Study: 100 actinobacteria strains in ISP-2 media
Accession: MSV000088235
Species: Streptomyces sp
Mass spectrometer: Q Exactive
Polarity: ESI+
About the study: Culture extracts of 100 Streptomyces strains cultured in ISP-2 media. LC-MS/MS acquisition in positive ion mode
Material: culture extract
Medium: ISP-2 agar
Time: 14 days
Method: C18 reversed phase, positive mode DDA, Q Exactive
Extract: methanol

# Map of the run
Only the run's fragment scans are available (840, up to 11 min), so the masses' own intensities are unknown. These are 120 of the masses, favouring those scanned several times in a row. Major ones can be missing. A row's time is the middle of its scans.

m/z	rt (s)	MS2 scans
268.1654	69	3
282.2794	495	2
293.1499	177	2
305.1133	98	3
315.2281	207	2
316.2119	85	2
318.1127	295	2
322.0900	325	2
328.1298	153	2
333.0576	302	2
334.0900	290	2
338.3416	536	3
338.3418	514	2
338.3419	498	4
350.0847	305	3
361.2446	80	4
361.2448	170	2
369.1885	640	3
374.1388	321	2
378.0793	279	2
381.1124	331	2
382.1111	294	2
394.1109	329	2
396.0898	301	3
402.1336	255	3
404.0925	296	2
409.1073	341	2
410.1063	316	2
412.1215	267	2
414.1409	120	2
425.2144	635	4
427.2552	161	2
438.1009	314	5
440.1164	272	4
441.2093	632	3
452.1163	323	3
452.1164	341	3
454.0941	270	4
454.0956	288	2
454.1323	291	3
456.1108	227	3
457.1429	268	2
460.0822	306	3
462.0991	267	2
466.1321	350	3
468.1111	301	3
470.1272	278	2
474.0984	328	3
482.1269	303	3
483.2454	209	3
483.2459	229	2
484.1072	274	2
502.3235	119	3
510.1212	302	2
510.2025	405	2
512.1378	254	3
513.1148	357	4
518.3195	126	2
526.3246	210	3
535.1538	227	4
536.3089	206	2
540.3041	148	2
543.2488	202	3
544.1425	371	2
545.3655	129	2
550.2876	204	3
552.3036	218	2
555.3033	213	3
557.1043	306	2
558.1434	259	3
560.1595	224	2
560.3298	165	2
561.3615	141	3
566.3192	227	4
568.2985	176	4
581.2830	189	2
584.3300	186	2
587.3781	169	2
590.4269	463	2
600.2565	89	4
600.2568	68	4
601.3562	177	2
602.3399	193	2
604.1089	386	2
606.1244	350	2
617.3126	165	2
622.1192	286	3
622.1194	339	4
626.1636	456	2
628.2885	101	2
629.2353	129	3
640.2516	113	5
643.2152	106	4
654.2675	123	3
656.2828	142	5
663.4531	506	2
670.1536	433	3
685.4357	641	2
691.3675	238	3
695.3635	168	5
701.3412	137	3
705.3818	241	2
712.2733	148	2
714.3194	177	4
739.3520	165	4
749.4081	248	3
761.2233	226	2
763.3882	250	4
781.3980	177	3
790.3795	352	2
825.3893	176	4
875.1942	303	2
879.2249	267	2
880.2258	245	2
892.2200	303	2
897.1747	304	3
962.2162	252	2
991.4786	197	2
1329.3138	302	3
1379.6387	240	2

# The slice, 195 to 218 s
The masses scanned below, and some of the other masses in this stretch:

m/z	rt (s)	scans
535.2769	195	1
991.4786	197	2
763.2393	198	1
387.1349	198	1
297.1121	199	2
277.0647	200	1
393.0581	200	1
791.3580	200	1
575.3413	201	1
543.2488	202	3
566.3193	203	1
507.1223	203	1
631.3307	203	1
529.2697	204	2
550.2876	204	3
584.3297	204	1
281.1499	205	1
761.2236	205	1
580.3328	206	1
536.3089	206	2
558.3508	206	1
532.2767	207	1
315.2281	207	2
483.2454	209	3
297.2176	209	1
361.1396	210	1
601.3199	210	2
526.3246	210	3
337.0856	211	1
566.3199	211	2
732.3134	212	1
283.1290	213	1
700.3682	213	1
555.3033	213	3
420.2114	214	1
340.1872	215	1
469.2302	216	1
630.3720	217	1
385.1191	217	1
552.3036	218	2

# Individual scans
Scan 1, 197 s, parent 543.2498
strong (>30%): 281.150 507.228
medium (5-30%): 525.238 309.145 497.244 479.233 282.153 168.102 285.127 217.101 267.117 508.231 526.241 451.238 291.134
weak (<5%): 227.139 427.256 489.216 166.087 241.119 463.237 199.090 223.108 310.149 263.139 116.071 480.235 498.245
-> Neutral losses: H2O to 525.238, 2 H2O to 507.228, CH2O2 to 497.244, CH2O2 + H2O to 479.233. Ranked ion formulas (unconfirmed): C32H35N2O6+, score 0.89. The first would be C32H34N2O6 as [M+H]+. Under C32H35N2O6+: assigned ions: 525.238 C32H33N2O5+, 507.228 C32H31N2O4+, 309.145 C15H21N2O5+, 281.150 C14H21N2O4+.

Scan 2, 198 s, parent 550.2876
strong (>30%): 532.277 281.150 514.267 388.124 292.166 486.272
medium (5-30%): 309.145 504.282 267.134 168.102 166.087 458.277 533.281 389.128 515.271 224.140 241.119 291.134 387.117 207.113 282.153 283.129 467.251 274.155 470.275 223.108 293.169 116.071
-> Neutral losses: H2O to 532.277, 2 H2O to 514.267, CH2O2 to 504.282, CH2O2 + H2O to 486.272. Ion formula probably C26H40N5O8+. Another ion of the same compound would help confirm this.

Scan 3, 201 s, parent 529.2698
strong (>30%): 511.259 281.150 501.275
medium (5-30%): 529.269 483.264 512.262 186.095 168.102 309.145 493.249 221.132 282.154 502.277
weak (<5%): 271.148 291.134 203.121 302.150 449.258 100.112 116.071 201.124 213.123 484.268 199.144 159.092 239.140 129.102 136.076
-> Neutral losses: H2O to 511.259, CO to 501.275, CH2O2 to 483.264. Small ions: 168.102 C9H14NO2+. Ranked ion formulas (unconfirmed): C24H41N4O7S+, score 0.35.

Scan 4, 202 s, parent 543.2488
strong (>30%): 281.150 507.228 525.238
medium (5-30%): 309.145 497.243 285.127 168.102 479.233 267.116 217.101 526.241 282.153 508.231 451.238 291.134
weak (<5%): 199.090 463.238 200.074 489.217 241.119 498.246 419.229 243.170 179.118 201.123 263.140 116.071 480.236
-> Neutral losses: H2O to 525.238, 2 H2O to 507.228, CH2O2 to 497.243, CH2O2 + H2O to 479.233. Ranked ion formulas (unconfirmed): C24H39N4O8S+, score 0.61. The first would be C24H38N4O8S as [M+H]+. Under C24H39N4O8S+: assigned ions: 525.238 C24H37N4O7S+, 507.228 C24H35N4O6S+, 309.145 C15H21N2O5+, 281.150 C14H21N2O4+.

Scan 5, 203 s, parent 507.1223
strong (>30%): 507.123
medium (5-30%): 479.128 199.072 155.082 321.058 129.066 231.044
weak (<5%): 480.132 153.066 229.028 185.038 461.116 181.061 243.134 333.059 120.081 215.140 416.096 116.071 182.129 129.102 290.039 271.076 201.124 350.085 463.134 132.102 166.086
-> Neutral losses: CO to 479.128, CH2O2 to 461.116. Ranked ion formulas (unconfirmed): C26H23N2O7S+, score 0.68; C20H24N2NaO12+, score 0.23. The first would be C26H22N2O7S as [M+H]+. Under C26H23N2O7S+: peaks explained: 479.128 C25H23N2O6S+, 199.072 C8H11N2O4+, 155.082 C7H11N2O2+.

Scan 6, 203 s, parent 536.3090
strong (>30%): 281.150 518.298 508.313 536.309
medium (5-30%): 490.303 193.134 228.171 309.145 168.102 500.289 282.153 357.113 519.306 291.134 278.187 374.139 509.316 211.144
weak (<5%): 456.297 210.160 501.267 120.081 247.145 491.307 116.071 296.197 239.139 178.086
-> Neutral losses: H2O to 518.298, CO to 508.313, CH2O2 to 490.303. Small ions: 168.102 C9H14NO2+.

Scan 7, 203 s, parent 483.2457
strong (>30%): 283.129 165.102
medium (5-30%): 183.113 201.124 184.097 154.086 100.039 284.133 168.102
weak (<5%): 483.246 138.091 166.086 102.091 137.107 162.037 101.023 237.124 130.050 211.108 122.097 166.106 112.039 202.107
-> Assigned product ions: 283.129 C13H19N2O5+, 201.124 C9H17N2O3+, 183.113 C9H15N2O2+, 165.102 C9H13N2O+. Ion formula probably C22H35N4O8+.

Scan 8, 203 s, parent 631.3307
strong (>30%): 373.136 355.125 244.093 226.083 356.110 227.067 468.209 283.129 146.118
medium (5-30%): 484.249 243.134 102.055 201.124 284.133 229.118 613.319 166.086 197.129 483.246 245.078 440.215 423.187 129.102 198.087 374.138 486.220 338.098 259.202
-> Neutral losses: H2O to 613.319. Small ions: 166.086 C9H12NO2+, 146.118 C7H16NO2+, 129.102 C6H13N2O+, 102.055 C4H8NO2+.

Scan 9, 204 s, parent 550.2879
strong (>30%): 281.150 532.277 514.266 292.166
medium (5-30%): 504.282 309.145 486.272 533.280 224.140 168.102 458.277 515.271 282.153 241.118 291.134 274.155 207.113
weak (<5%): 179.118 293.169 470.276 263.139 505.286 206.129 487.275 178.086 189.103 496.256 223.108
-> Neutral losses: H2O to 532.277, 2 H2O to 514.266, CH2O2 to 504.282, CH2O2 + H2O to 486.272. Ion formula probably C26H40N5O8+. Another ion of the same compound would help confirm this.

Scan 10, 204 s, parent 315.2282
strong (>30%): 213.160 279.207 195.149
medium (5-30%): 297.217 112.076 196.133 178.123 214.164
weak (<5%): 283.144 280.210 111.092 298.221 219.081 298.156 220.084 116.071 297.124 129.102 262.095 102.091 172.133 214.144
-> Fragments: 297.217 C16H29N2O3+, 279.207 C16H27N2O2+, 213.160 C11H21N2O2+, 196.133 C11H18NO2+, 195.149 C11H19N2O+, 112.076 C6H10NO+. Likely formula C16H30N2O4 ([M+H]+, ion C16H31N2O4+).
Candidates for C16H30N2O4 [M+H]+, with the chance of each:
- CC(C)CC(=O)NCC1CCC(NC(=O)CC(C)C)C(O)O1 (0.15)
- not listed (0.85)

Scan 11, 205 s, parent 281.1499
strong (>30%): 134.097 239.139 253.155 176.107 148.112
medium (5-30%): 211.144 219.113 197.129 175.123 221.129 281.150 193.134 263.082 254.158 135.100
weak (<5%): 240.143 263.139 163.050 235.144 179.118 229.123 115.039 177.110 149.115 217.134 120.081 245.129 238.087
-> Assigned product ions: 253.155 C13H21N2O3+, 239.139 C12H19N2O3+, 134.097 C9H12N+. Composition C14H21N2O4+; not identified further. Likely class: Carboxylic acids and derivatives.

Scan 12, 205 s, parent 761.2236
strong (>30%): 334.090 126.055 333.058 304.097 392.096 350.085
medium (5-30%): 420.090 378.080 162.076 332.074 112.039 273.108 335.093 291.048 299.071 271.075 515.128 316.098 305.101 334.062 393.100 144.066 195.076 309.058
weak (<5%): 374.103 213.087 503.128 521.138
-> Small ions: 162.076 C6H12NO4+, 144.066 C6H10NO3+, 126.055 C6H8NO2+, 112.039 C5H6NO2+.

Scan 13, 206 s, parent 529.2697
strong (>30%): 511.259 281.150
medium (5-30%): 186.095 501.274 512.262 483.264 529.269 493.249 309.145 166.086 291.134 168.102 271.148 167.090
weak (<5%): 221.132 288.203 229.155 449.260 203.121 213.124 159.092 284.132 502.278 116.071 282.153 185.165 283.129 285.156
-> Neutral losses: H2O to 511.259, CO to 501.274, 2 H2O to 493.249, CH2O2 to 483.264. Ranked ion formulas (unconfirmed): C24H41N4O7S+, score 0.57. The first would be C24H40N4O7S as [M+H]+. Under C24H41N4O7S+: assigned product ions: 511.259 C24H39N4O6S+, 281.150 C14H21N2O4+.

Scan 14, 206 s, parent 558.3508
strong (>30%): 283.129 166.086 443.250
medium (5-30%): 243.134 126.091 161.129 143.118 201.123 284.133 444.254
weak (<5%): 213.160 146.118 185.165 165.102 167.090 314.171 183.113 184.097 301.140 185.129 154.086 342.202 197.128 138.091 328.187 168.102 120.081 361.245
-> Likely formula C26H47N5O8 ([M+H]+, ion C26H48N5O8+). A better scan would help confirm this.

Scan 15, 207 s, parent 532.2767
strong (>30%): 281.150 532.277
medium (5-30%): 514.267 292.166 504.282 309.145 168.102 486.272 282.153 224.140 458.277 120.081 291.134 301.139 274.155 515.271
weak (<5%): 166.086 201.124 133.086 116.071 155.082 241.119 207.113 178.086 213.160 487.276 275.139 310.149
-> Neutral losses: H2O to 514.267, CO to 504.282, CH2O2 to 486.272. Likely formula C26H37N5O7 ([M+H]+, ion C26H38N5O7+).

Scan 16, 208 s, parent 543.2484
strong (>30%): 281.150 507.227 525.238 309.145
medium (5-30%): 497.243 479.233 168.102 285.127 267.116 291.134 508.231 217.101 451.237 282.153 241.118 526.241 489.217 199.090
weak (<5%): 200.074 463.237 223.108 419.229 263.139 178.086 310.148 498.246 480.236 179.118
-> Neutral losses: H2O to 525.238, 2 H2O to 507.227, CH2O2 to 497.243, CH2O2 + H2O to 479.233. Ranked ion formulas (unconfirmed): C24H39N4O8S+, score 0.61. The first would be C24H38N4O8S as [M+H]+. Under C24H39N4O8S+: assigned product ions: 525.238 C24H37N4O7S+, 507.227 C24H35N4O6S+, 497.243 C23H37N4O6S+, 479.233 C23H35N4O5S+, 309.145 C15H21N2O5+, 281.150 C14H21N2O4+.

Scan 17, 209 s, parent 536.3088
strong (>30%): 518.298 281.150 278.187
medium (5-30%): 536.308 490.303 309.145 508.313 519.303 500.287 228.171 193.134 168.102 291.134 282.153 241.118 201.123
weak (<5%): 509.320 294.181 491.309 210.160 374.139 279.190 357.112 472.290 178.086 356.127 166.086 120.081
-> Neutral losses: H2O to 518.298, CO to 508.313, 2 H2O to 500.287, CH2O2 to 490.303. Ion formula probably C26H42N5O7+. Another ion of the same compound would help confirm this.

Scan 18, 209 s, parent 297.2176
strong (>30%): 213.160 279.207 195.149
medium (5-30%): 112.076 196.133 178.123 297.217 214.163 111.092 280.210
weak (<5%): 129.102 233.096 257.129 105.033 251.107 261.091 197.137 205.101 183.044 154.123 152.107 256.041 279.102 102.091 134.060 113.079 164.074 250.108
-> Comes out with scan 10, and the two masses fit one molecule, C16H30N2O4, as [M+H]+ there and [M+H-H2O]+ here. The ion is then C16H29N2O3+.

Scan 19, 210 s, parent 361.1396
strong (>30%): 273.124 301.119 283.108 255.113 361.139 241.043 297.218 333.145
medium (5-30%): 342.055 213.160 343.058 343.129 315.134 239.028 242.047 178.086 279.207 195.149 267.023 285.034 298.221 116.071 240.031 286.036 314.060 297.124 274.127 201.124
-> Neutral losses: H2O to 343.129, CO to 333.145, CH2O2 to 315.134, C2H4O2 to 301.119. Peaks explained: 301.119 C16H17N2O4+, 283.108 C16H15N2O3+, 273.124 C15H17N2O3+. Likely formula C18H20N2O6 ([M+H]+, ion C18H21N2O6+).

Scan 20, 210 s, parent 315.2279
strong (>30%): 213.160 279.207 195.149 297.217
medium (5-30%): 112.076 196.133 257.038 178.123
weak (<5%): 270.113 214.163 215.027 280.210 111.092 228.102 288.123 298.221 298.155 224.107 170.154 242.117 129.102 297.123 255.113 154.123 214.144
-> Fragments: 297.217 C16H29N2O3+, 279.207 C16H27N2O2+, 213.160 C11H21N2O2+, 195.149 C11H19N2O+. Likely formula C16H30N2O4 ([M+H]+, ion C16H31N2O4+).
Candidates for C16H30N2O4 [M+H]+, with the chance of each:
- CC(C)CC(=O)NCC1CCC(NC(=O)CC(C)C)C(O)O1 (0.15)
- not listed (0.85)

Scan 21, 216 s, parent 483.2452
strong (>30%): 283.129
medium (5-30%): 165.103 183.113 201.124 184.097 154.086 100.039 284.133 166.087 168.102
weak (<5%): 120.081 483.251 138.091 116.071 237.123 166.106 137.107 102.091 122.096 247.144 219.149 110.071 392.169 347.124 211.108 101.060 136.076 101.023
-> Fragment formulas: 283.129 C13H19N2O5+, 201.124 C9H17N2O3+, 184.097 C9H14NO3+, 183.113 C9H15N2O2+, 165.103 C9H13N2O+, 154.086 C8H12NO2+. Ion formula probably C22H35N4O8+.

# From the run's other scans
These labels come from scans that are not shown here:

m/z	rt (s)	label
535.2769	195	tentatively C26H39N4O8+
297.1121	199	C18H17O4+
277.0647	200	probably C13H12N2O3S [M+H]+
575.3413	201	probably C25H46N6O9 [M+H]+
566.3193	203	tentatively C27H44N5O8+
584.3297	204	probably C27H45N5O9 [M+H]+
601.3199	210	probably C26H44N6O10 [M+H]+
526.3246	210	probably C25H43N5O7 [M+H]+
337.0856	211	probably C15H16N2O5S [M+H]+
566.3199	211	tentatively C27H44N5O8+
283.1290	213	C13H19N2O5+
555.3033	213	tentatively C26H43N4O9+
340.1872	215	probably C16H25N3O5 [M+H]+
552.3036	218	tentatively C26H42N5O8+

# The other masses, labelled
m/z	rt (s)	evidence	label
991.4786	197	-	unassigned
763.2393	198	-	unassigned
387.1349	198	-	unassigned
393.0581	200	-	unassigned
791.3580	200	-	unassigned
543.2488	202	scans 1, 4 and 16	unassigned
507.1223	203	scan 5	unassigned
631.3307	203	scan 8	unassigned
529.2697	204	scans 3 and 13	unassigned
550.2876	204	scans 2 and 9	tentatively C26H40N5O8+
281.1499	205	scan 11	C14H21N2O4+
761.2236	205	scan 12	unassigned
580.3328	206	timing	probably [M+Na]+ of the molecule that gives 558.3508 (C26H47N5O8)
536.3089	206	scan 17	tentatively C26H42N5O7+
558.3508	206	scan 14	probably C26H47N5O8 [M+H]+
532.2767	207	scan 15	probably C26H37N5O7 [M+H]+
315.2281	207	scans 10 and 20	probably C16H30N2O4 [M+H]+
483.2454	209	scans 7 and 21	tentatively C22H35N4O8+
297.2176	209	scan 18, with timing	probably [M+H-H2O]+ of the molecule that gives 315.2281 (C16H30N2O4)
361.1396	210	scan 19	probably C18H20N2O6 [M+H]+
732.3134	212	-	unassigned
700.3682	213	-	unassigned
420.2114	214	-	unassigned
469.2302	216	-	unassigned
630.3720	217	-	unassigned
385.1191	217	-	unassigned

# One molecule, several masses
- At 206 s, 2 masses probably come from one molecule, C26H47N5O8: 558.3508 [M+H]+ and 580.3328 [M+Na]+.
- At 207 s, 2 masses probably come from one molecule, C16H30N2O4: 315.2281 [M+H]+ and 297.2176 [M+H-H2O]+.